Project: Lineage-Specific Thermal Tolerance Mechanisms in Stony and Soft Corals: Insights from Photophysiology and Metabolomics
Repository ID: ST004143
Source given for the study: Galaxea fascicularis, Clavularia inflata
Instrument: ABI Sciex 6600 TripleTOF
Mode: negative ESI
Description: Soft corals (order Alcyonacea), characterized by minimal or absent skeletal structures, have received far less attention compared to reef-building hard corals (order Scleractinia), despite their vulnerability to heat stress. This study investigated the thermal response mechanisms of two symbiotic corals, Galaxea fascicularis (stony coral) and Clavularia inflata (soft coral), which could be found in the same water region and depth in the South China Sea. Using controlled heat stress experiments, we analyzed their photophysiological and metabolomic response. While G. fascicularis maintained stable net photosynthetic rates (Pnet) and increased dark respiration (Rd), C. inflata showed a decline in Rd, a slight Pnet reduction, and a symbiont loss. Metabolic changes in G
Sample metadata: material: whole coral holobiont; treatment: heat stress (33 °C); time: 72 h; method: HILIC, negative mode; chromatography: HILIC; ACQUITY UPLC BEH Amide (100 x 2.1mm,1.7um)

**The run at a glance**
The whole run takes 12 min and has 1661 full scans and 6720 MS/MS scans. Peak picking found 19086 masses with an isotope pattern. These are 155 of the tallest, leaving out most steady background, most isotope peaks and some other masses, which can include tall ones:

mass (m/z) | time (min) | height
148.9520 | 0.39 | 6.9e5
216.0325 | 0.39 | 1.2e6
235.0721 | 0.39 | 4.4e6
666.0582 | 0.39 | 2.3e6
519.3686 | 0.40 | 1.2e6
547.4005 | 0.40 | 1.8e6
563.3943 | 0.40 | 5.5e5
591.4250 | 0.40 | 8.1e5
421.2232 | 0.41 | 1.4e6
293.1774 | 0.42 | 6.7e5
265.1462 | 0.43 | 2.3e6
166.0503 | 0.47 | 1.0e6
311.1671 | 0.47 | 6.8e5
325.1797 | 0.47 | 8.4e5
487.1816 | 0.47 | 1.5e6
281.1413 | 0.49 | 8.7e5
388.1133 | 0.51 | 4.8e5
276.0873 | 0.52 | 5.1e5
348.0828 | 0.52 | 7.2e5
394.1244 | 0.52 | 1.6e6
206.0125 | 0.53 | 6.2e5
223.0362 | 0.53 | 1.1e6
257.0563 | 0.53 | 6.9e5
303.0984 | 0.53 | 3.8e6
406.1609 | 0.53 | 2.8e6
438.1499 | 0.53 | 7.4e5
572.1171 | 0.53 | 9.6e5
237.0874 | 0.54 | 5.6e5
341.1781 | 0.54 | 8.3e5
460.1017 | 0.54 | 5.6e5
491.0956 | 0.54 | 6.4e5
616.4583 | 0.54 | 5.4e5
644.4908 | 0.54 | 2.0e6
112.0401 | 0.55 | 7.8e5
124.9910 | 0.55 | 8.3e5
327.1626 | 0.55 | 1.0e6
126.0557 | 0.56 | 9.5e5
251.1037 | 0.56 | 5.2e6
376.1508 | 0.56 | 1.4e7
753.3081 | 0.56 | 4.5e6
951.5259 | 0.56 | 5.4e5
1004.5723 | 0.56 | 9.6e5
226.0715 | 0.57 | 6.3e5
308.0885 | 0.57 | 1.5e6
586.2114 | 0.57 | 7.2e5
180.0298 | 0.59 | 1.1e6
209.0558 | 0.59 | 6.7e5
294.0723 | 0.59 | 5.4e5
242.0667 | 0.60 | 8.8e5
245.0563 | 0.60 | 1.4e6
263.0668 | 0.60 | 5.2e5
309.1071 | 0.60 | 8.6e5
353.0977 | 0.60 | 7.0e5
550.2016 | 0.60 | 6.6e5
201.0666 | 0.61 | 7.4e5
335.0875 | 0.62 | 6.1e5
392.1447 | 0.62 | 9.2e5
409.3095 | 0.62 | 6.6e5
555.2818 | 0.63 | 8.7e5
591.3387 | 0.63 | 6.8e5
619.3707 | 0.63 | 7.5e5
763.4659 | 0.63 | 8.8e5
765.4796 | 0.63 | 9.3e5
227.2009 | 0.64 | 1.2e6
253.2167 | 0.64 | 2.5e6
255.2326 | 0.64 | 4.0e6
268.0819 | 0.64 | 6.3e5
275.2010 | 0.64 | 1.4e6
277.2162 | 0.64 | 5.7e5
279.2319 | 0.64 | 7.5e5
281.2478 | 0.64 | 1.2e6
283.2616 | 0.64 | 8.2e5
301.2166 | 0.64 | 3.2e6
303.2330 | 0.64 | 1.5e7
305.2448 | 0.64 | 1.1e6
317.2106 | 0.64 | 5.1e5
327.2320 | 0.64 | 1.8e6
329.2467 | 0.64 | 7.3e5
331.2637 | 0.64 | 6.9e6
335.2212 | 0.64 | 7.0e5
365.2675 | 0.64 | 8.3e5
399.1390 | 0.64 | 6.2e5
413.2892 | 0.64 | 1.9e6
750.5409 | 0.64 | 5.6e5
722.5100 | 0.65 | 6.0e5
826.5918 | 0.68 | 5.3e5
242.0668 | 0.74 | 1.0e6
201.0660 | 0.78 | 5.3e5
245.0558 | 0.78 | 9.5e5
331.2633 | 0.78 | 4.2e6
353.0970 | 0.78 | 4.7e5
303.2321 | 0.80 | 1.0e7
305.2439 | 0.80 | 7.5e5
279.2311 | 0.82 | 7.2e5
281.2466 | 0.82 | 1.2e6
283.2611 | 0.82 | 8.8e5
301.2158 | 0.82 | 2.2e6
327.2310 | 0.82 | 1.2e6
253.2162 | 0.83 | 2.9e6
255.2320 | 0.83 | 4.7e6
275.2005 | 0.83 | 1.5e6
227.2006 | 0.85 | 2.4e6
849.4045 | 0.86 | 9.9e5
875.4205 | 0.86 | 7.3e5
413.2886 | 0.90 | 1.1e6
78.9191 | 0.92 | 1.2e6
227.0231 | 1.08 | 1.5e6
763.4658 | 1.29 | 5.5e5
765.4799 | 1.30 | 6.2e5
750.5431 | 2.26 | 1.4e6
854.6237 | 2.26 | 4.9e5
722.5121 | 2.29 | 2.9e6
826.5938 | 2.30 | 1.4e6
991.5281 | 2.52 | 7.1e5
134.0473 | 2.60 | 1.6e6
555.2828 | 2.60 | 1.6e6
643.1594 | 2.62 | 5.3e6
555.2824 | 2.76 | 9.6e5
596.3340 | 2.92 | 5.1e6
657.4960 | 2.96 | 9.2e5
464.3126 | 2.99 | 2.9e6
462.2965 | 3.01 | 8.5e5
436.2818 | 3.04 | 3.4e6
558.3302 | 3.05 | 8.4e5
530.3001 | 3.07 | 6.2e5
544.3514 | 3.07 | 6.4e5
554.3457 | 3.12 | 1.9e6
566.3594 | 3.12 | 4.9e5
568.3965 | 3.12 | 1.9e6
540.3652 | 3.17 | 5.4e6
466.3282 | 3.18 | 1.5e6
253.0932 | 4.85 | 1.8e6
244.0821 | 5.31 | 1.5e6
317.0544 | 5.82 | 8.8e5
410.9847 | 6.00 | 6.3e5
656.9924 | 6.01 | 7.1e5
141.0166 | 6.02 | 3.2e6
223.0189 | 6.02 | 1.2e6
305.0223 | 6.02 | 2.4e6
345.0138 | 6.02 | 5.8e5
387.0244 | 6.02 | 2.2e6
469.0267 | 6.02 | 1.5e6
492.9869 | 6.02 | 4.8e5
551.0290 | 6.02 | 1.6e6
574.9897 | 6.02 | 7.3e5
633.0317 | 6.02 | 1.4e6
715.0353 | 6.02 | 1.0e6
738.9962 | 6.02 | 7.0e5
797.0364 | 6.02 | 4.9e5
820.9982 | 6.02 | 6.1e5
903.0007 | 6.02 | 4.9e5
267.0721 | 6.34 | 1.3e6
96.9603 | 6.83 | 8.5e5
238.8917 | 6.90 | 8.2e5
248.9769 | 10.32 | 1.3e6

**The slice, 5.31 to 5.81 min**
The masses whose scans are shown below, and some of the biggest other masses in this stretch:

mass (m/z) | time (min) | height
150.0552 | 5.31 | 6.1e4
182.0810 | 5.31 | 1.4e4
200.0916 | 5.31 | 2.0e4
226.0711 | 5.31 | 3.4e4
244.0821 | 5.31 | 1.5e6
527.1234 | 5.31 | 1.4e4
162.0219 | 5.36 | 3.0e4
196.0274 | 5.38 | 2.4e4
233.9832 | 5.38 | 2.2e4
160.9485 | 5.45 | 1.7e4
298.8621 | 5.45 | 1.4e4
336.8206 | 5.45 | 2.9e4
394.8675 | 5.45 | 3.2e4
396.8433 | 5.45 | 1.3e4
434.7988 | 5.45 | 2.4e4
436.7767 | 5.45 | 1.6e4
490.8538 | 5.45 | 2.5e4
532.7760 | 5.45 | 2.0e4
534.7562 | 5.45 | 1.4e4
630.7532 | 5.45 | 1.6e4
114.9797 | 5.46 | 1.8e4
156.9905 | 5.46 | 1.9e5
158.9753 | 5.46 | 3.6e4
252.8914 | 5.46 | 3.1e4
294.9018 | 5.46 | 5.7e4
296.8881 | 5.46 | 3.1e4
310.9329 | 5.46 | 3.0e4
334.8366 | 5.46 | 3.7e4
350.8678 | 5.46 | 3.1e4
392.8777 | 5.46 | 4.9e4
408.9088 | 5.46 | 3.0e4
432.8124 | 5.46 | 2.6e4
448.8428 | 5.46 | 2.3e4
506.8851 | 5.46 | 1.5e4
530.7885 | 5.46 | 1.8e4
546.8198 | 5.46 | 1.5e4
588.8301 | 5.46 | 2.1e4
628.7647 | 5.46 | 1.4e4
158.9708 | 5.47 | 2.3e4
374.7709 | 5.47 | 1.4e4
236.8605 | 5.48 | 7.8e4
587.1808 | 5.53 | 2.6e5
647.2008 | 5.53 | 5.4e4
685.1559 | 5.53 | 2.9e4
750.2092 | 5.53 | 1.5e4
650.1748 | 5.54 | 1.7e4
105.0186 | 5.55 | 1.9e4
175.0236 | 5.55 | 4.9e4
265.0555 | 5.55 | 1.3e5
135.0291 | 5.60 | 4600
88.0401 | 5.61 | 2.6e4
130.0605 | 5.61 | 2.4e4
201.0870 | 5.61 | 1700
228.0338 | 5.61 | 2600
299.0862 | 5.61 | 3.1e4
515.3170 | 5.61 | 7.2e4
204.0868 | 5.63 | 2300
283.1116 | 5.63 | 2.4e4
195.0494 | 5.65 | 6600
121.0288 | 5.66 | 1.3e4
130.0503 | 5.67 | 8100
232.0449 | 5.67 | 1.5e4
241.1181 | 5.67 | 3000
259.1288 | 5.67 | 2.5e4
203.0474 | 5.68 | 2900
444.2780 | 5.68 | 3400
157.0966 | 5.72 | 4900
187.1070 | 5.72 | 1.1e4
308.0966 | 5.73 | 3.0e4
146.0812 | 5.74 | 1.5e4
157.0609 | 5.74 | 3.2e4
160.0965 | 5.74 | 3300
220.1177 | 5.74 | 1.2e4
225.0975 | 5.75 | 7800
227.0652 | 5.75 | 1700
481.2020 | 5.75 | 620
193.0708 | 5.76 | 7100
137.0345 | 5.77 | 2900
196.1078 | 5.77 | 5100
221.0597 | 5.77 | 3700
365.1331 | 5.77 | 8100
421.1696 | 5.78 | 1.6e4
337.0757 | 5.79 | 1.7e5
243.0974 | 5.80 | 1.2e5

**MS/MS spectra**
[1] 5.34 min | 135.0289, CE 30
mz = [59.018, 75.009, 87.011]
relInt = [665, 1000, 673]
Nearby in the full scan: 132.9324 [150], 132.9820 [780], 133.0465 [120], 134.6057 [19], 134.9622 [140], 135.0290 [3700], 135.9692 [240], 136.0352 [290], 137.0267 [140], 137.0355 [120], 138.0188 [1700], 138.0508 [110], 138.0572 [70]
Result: Ion formula C4H7O5-; adduct and structure open. Some main peaks are unassigned, so the spectrum may be mixed.

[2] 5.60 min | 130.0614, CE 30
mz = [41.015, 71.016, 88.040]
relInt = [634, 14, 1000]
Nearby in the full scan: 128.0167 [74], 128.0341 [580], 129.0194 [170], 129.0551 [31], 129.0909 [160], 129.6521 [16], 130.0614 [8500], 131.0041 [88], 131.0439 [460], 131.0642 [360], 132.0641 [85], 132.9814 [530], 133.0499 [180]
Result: Ion formula C4H8N3O2-; adduct and structure open. Confidence 0.96. Likely class: Carboxylic acids and derivatives. This scan alone may not settle the call.
Assigned peaks: 88.040: C3H6NO2-

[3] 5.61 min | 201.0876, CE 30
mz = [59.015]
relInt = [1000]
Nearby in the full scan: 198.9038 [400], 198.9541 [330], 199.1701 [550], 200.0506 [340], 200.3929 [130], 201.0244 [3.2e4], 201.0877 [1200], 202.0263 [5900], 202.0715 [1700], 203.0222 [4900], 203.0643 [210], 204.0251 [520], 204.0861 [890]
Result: Ion C8H13N2O4-, likely [M-H]- of C8H14N2O4; structure open. This scan alone may not settle the call. Confidence 0.72. The spectrum may be mixed.
Assigned peaks: 59.015: C2H3O2-

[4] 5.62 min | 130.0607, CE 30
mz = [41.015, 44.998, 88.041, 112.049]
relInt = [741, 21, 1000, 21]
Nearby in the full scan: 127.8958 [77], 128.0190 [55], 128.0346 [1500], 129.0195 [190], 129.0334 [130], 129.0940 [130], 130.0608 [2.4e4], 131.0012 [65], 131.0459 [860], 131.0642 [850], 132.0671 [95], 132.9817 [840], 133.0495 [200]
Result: Best ion formula, uncertain: C4H8N3O2-. Confidence 0.60.
Assigned peaks: 88.041: C3H6NO2-

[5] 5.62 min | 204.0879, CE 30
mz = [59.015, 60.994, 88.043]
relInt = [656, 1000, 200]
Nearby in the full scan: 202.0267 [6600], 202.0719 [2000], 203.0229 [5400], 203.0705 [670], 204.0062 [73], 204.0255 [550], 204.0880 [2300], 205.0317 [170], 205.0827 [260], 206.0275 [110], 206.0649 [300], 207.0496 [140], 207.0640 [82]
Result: Ion C8H14NO5-, likely [M-H]- of C8H15NO5; structure open. This scan alone may not settle the call. Confidence 0.74.
Assigned peaks: 59.015: C2H3O2-; 60.994: CHO3-

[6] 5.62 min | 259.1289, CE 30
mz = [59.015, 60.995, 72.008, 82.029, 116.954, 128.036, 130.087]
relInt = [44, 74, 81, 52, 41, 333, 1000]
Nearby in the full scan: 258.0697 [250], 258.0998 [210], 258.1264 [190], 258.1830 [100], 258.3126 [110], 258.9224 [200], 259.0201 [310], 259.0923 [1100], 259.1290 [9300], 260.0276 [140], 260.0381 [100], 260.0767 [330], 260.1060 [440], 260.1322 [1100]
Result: Ion formula C11H19N2O5-; adduct and structure open. Confidence 1.00. Likely class: Carboxylic acids and derivatives.
Assigned peaks: 59.015: C2H3O2-; 72.008: C2H2NO2-; 82.029: C4H4NO-; 128.036: C5H6NO3-; 130.087: C6H12NO2-

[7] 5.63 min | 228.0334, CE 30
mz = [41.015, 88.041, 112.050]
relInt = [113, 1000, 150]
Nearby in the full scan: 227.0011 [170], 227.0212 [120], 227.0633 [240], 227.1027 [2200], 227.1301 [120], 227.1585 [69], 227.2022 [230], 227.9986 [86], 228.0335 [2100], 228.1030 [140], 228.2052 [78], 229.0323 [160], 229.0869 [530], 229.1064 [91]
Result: Best ion formula, uncertain: C9H10NO4S-. Confidence 0.64.
Assigned peaks: 88.041: C3H6NO2-

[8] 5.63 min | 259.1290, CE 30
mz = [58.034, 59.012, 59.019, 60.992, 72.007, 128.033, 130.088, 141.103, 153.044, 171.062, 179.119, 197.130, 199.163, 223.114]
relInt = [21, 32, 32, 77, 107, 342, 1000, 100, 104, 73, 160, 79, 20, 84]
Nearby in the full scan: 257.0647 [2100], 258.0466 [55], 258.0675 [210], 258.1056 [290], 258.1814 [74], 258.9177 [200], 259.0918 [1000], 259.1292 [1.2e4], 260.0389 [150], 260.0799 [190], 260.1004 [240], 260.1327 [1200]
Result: Ion formula C11H19N2O5-; adduct and structure open. Confidence 1.00. Likely class: Carboxylic acids and derivatives.
Assigned peaks: 60.992: CHO3-; 130.088: C6H12NO2-; 141.103: C7H13N2O-; 179.119: C10H15N2O-; 197.130: C10H17N2O2-

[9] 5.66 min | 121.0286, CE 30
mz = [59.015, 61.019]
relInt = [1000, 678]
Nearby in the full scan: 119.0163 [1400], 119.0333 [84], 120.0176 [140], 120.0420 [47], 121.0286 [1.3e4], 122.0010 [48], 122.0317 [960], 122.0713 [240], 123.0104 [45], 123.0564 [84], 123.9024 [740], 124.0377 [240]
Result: Ion C7H5O2-, likely [M-H]- of C7H6O2; structure open.

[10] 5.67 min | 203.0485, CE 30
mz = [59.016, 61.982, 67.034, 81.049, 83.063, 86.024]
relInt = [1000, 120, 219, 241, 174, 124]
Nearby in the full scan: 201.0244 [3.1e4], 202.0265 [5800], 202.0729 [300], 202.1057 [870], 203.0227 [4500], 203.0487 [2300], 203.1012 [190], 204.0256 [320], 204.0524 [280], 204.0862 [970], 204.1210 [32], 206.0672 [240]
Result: Best ion formula, uncertain: C7H11N2O3S-. This ion alone may not settle the call. Confidence 0.62. The spectrum may be mixed.
Assigned peaks: 59.016: C2H3O2-; 83.063: C4H7N2-; 86.024: C3H4NO2-

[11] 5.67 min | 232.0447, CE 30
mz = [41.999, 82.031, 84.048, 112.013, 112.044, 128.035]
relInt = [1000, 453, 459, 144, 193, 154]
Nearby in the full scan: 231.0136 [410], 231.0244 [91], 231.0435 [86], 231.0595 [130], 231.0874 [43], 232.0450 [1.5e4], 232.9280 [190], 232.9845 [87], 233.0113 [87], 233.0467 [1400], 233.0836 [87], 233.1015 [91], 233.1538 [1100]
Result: Best ion formula, uncertain: C6H9F3NO5-. This ion alone may not settle the call. Confidence 0.59.
Assigned peaks: 41.999: CNO-

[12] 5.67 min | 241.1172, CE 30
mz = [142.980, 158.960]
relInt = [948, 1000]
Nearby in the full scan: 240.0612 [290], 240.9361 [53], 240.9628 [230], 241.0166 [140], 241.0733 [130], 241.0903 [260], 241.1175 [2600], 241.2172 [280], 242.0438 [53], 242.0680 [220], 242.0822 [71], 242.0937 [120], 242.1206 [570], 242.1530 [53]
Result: Best ion formula, uncertain: C11H17N2O4-. This ion alone may not settle the call. Some main peaks are unassigned, so the spectrum may be mixed.

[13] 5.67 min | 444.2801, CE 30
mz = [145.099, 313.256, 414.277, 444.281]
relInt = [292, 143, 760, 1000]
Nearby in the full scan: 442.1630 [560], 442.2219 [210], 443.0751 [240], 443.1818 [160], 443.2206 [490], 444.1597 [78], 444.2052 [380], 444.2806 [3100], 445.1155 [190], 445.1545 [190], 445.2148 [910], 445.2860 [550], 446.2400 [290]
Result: Best ion formula, uncertain: C20H38N5O6-. This scan alone may not settle the call. Confidence 0.81.
Assigned peaks: 145.099: C6H13N2O2-; 414.277: C19H36N5O5-; 444.281: C20H38N5O6- precursor

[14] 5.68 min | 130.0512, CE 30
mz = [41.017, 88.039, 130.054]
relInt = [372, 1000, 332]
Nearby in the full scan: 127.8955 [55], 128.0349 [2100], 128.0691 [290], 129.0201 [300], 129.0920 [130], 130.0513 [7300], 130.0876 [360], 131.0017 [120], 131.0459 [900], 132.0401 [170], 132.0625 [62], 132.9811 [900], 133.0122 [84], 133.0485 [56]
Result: Ion C5H8NO3-, likely [M-H]- of C5H9NO3; structure open. This scan alone may not settle the call. Confidence 0.79.
Chance of each structure for C5H9NO3 [M-H]-: N-acetylalanine, CC(=O)NC(C)C(=O)O 0.34; 2-(1-hydroxyethenylamino)propanoic acid, C=C(O)NC(C)C(=O)O 0.17; N-Acetyl-beta-alanine, CC(=O)NCCC(=O)O 0.15; other 0.34
Assigned peaks: 88.039: C3H6NO2-

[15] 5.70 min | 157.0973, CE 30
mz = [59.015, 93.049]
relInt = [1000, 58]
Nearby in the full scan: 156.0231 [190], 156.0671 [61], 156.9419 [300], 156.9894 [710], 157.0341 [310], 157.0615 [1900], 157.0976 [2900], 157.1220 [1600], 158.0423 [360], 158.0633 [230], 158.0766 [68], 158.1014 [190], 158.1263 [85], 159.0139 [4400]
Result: Ion C7H13N2O2-, likely [M-H]- of C7H14N2O2; structure open. This scan alone may not settle the call. Confidence 0.86. The spectrum may be mixed.
Assigned peaks: 59.015: C2H3O2-

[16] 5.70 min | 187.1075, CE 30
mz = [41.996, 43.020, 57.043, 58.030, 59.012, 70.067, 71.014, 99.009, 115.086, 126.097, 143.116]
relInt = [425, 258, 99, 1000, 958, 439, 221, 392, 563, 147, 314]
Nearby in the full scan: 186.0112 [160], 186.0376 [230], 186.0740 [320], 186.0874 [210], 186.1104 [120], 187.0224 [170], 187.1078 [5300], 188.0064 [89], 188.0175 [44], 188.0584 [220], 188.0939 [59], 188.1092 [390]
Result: Ion formula C8H15N2O3-; adduct and structure open. Confidence 1.00. Likely class: Carboxylic acids and derivatives.
Assigned peaks: 43.020: C2H3O-; 58.030: C2H4NO-; 59.012: C2H3O2-; 70.067: C4H8N-; 71.014: C3H3O2-; 99.009: C4H3O3-; 115.086: C5H11N2O-

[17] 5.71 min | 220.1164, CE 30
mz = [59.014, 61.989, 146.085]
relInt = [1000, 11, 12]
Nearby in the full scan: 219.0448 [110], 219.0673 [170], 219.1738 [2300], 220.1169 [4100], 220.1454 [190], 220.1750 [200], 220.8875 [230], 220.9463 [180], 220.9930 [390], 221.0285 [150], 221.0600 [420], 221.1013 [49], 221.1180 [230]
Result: Ion C9H18NO5-, likely [M-H]- of C9H19NO5; structure open. This scan alone may not settle the call. Confidence 0.79.
Assigned peaks: 59.014: C2H3O2-

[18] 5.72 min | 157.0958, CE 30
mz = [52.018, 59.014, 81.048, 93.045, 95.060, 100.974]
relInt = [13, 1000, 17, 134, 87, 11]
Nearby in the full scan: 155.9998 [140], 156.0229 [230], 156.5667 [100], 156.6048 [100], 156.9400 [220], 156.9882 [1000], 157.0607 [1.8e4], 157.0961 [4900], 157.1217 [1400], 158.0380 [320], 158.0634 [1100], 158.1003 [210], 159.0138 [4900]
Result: Ion C7H13N2O2-, likely [M-H]- of C7H14N2O2; structure open. Confidence 0.92.
Assigned peaks: 59.014: C2H3O2-; 93.045: C5H5N2-; 95.060: C5H7N2-

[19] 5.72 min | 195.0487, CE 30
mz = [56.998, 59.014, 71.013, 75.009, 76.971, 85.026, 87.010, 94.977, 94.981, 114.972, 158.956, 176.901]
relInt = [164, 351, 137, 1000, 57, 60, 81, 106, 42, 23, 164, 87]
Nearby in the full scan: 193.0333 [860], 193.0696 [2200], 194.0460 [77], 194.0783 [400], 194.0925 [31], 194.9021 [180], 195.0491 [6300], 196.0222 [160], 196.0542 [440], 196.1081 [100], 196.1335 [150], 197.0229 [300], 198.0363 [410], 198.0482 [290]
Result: Ion C6H11O7-, likely [M-H]- of C6H12O7; structure open. Confidence 0.96.
Chance of each structure for C6H12O7 [M-H]-: Gluconic acid, O=C(O)C(O)C(O)C(O)C(O)CO 0.30; 6-(hydroxymethyl)oxane-2,2,3,4,5-pentol, OCC1OC(O)(O)C(O)C(O)C1O 0.11; 2,3,3,4,5,6-hexahydroxyhexanal, O=CC(O)C(O)(O)C(O)C(O)CO 0.10; 6-(hydroxymethyl)oxane-2,3,3,4,5-pentol, OCC1OC(O)C(O)(O)C(O)C1O 0.06; 2-hydroperoxy-3,4,5,6-tetrahydroxyhexanal, O=CC(OO)C(O)C(O)C(O)CO 0.05; other 0.38
Assigned peaks: 56.998: C2HO2-; 59.014: C2H3O2-; 71.013: C3H3O2-; 75.009: C2H3O3-; 87.010: C3H3O3-

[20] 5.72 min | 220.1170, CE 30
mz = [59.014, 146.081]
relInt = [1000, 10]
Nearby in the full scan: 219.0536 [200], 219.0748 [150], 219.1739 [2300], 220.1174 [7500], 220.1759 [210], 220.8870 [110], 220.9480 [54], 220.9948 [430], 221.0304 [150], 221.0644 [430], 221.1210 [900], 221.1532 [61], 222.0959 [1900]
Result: Ion C9H18NO5-, likely [M-H]- of C9H19NO5; structure open. This scan alone may not settle the call. Confidence 0.79.
Assigned peaks: 59.014: C2H3O2-

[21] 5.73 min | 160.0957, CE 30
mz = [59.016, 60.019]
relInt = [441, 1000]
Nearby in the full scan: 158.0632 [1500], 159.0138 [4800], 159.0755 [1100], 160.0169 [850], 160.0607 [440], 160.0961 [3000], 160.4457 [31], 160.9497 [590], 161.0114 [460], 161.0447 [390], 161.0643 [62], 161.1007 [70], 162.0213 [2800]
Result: Best ion formula, uncertain: C7H14NO3-. This ion alone may not settle the call. Some main peaks are unassigned, so the spectrum may be mixed.

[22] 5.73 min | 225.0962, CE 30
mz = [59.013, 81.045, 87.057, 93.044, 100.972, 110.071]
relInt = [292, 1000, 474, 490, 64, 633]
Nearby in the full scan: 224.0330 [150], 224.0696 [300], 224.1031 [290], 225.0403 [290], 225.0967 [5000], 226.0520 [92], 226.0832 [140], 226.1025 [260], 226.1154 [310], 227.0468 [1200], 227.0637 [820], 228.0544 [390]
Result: Ion C9H13N4O3-, likely [M-H]- of C9H14N4O3; structure open. Confidence 0.96. Likely class: Carboxylic acids and derivatives.
Chance of each structure for C9H14N4O3 [M-H]-: Alanylhistidine, CC(N)C(=O)NC(Cc1cnc[nH]1)C(=O)O 0.27; Carnosine, NCCC(=O)NC(Cc1cnc[nH]1)C(=O)O 0.06; other 0.67
Assigned peaks: 59.013: C2H3O2-; 81.045: C4H5N2-; 87.057: C3H7N2O-; 93.044: C5H5N2-; 110.071: C5H8N3-

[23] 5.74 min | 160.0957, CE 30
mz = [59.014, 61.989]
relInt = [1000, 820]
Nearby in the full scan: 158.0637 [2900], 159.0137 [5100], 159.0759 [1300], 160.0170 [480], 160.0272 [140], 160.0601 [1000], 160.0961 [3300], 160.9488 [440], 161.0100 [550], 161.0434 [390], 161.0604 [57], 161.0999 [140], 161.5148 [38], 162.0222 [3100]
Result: Ion formula C7H14NO3-; adduct and structure open. This scan alone may not settle the call. Confidence 0.96.
Assigned peaks: 59.014: C2H3O2-

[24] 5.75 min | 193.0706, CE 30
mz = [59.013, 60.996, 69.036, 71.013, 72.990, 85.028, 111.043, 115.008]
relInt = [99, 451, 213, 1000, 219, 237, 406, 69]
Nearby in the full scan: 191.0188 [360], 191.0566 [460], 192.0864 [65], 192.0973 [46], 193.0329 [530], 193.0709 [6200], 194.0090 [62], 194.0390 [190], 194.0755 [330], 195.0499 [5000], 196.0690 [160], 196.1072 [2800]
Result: Best ion formula, uncertain: C7H13O6-. Confidence 0.70.
Assigned peaks: 59.013: C2H3O2-; 69.036: C4H5O-; 71.013: C3H3O2-; 85.028: C4H5O2-

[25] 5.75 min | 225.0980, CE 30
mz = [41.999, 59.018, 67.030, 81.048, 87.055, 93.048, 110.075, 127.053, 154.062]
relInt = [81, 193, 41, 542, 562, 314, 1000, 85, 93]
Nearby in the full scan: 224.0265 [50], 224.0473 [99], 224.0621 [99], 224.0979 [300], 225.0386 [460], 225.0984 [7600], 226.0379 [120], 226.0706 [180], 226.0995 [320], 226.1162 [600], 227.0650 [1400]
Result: Ion C9H13N4O3-, likely [M-H]- of C9H14N4O3; structure open. Confidence 0.96. Likely class: Carboxylic acids and derivatives.
Chance of each structure for C9H14N4O3 [M-H]-: Alanylhistidine, CC(N)C(=O)NC(Cc1cnc[nH]1)C(=O)O 0.42; Carnosine, NCCC(=O)NC(Cc1cnc[nH]1)C(=O)O 0.34; other 0.24
Assigned peaks: 41.999: CNO-; 67.030: C3H3N2-; 81.048: C4H5N2-; 87.055: C3H7N2O-; 93.048: C5H5N2-; 127.053: C5H7N2O2-; 154.062: C6H8N3O2-

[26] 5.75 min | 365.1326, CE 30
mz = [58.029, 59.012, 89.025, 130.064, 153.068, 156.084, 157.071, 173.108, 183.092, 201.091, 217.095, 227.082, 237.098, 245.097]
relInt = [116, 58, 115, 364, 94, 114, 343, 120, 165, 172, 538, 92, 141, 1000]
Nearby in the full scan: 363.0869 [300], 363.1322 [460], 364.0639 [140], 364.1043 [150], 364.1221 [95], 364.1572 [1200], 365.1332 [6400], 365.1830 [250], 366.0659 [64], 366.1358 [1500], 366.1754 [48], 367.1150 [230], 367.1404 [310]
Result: Ion formula C17H21N2O7-; adduct and structure open. Confidence 0.99.
Assigned peaks: 58.029: C2H4NO-; 59.012: C2H3O2-; 89.025: C3H5O3-; 153.068: C7H9N2O2-; 173.108: C11H13N2-; 183.092: C12H11N2-; 201.091: C13H13O2-; 227.082: C13H11N2O2-; 237.098: C9H17O7-

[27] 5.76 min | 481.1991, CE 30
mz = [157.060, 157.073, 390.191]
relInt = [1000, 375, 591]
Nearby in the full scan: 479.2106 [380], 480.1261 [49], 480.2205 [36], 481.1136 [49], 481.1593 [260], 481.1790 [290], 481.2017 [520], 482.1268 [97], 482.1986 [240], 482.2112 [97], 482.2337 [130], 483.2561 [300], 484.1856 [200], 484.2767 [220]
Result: Best ion formula, uncertain: C25H34ClO7-. This ion alone may not settle the call. Some main peaks are unassigned, so the spectrum may be mixed. The spectrum may be mixed.

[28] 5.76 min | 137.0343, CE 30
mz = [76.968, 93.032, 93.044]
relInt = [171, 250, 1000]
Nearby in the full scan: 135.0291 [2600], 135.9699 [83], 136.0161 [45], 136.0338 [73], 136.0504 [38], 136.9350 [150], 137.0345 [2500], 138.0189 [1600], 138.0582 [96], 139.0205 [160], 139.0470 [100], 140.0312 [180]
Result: Best ion formula, uncertain: C6H5N2O2-. Confidence 0.60.
Chance of each structure for C6H6N2O2 [M-H]-: 6-aminonicotinic acid, Nc1ccc(C(=O)O)cn1 0.32; other 0.68
Assigned peaks: 93.044: C5H5N2-

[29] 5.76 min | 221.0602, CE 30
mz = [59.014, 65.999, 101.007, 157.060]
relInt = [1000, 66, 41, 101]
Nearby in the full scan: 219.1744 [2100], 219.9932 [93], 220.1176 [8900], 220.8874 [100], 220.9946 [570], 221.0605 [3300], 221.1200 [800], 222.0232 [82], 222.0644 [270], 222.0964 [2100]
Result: Best ion formula, uncertain: C7H13N2O4S-. Confidence 0.89.
Assigned peaks: 59.014: C2H3O2-; 65.999: C3NO-; 101.007: C4H5OS-; 157.060: C6H9N2O3-

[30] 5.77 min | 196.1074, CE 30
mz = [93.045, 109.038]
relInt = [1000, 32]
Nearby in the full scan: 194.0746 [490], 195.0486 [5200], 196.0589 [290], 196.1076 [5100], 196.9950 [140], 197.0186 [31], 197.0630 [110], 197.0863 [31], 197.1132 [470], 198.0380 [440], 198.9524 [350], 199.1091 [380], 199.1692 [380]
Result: Ion C9H14N3O2-, likely [M-H]- of C9H15N3O2; structure open. This scan alone may not settle the call. Confidence 0.81.
Assigned peaks: 93.045: C5H5N2-

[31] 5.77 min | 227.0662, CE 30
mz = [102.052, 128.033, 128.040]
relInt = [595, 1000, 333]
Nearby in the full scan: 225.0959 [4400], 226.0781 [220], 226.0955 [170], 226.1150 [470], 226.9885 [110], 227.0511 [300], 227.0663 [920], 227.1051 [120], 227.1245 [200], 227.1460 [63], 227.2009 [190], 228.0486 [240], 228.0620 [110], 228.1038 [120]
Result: Best ion formula, uncertain: C9H11N2O5-. Possibly formed in the source. Some main peaks are unassigned, so the spectrum may be mixed. The spectrum may be mixed.

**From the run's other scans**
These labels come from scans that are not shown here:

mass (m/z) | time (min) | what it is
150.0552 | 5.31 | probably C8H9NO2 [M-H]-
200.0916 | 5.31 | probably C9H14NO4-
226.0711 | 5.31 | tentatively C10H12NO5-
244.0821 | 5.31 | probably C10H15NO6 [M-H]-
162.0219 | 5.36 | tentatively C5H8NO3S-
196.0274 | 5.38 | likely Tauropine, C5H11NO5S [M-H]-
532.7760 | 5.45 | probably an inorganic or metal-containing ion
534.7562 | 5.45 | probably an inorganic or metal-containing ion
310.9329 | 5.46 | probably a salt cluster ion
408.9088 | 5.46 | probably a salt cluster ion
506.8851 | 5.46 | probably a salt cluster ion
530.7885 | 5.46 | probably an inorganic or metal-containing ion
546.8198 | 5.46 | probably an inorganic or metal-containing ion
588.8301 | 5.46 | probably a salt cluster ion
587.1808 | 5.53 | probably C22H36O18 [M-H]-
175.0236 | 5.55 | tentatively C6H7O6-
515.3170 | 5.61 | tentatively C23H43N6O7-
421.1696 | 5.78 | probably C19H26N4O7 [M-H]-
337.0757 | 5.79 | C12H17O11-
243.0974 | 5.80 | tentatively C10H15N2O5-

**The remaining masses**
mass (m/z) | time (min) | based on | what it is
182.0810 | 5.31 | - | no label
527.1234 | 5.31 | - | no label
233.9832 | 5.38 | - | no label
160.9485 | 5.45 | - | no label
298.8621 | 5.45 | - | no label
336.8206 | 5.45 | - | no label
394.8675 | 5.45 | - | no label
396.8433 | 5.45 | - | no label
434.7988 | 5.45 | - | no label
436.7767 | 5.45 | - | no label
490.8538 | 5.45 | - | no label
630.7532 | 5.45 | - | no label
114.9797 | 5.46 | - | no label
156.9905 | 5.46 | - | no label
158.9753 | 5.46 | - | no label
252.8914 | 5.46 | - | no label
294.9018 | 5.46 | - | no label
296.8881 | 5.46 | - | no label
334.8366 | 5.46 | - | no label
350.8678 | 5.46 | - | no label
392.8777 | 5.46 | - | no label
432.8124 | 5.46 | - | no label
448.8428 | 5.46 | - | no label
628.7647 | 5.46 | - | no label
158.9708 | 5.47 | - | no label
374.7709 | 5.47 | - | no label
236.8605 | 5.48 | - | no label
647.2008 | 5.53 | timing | probably [M+CH3COO]- of the molecule that gives 587.1808 (C22H36O18)
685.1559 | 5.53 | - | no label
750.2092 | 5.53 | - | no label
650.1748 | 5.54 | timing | probably [M+NO3]- of the molecule that gives 587.1808 (C22H36O18)
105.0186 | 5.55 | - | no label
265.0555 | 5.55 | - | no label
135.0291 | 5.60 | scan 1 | probably C4H7O5- (the spectrum may be mixed)
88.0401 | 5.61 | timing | probably an in-source fragment of the molecule that gives 130.0605 (C4H8N3O2-)
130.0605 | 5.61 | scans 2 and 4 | probably C4H8N3O2-
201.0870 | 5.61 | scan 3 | probably C8H14N2O4 [M-H]- (the spectrum may be mixed)
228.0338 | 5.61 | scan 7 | tentatively C9H10NO4S-
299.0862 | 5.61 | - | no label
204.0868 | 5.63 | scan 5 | probably C8H15NO5 [M-H]-
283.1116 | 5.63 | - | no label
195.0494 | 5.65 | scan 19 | probably C6H12O7 [M-H]-
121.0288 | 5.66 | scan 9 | probably C7H6O2 [M-H]-
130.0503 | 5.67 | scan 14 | probably C5H9NO3 [M-H]-
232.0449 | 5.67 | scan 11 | tentatively C6H9F3NO5-
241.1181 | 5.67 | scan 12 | tentatively C11H17N2O4- (the spectrum may be mixed)
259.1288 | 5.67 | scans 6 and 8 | C11H19N2O5-
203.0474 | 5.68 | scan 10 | tentatively C7H11N2O3S- (the spectrum may be mixed)
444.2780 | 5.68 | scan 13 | tentatively C20H38N5O6-
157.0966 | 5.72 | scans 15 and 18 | probably C7H14N2O2 [M-H]- (the spectrum may be mixed)
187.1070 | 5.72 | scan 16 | C8H15N2O3-
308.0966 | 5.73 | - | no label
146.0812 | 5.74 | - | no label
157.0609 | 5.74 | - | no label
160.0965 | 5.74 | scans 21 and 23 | tentatively C7H14NO3- (the spectrum may be mixed)
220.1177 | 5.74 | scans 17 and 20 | probably C9H19NO5 [M-H]-
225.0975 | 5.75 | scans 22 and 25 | probably C9H14N4O3 [M-H]-
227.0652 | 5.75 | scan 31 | tentatively C9H11N2O5- (the spectrum may be mixed)
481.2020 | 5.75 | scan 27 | tentatively C25H34ClO7- (the spectrum may be mixed)
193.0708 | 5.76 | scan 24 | tentatively C7H13O6-
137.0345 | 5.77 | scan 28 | tentatively C6H5N2O2-
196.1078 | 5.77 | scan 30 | probably C9H15N3O2 [M-H]-
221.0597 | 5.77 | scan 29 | tentatively C7H13N2O4S-
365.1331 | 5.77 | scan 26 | C17H21N2O7-

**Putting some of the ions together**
- At 5.53 min, 3 masses probably come from one molecule, C22H36O18: 587.1808 [M-H]-, 647.2008 [M+CH3COO]- and 650.1748 [M+NO3]-.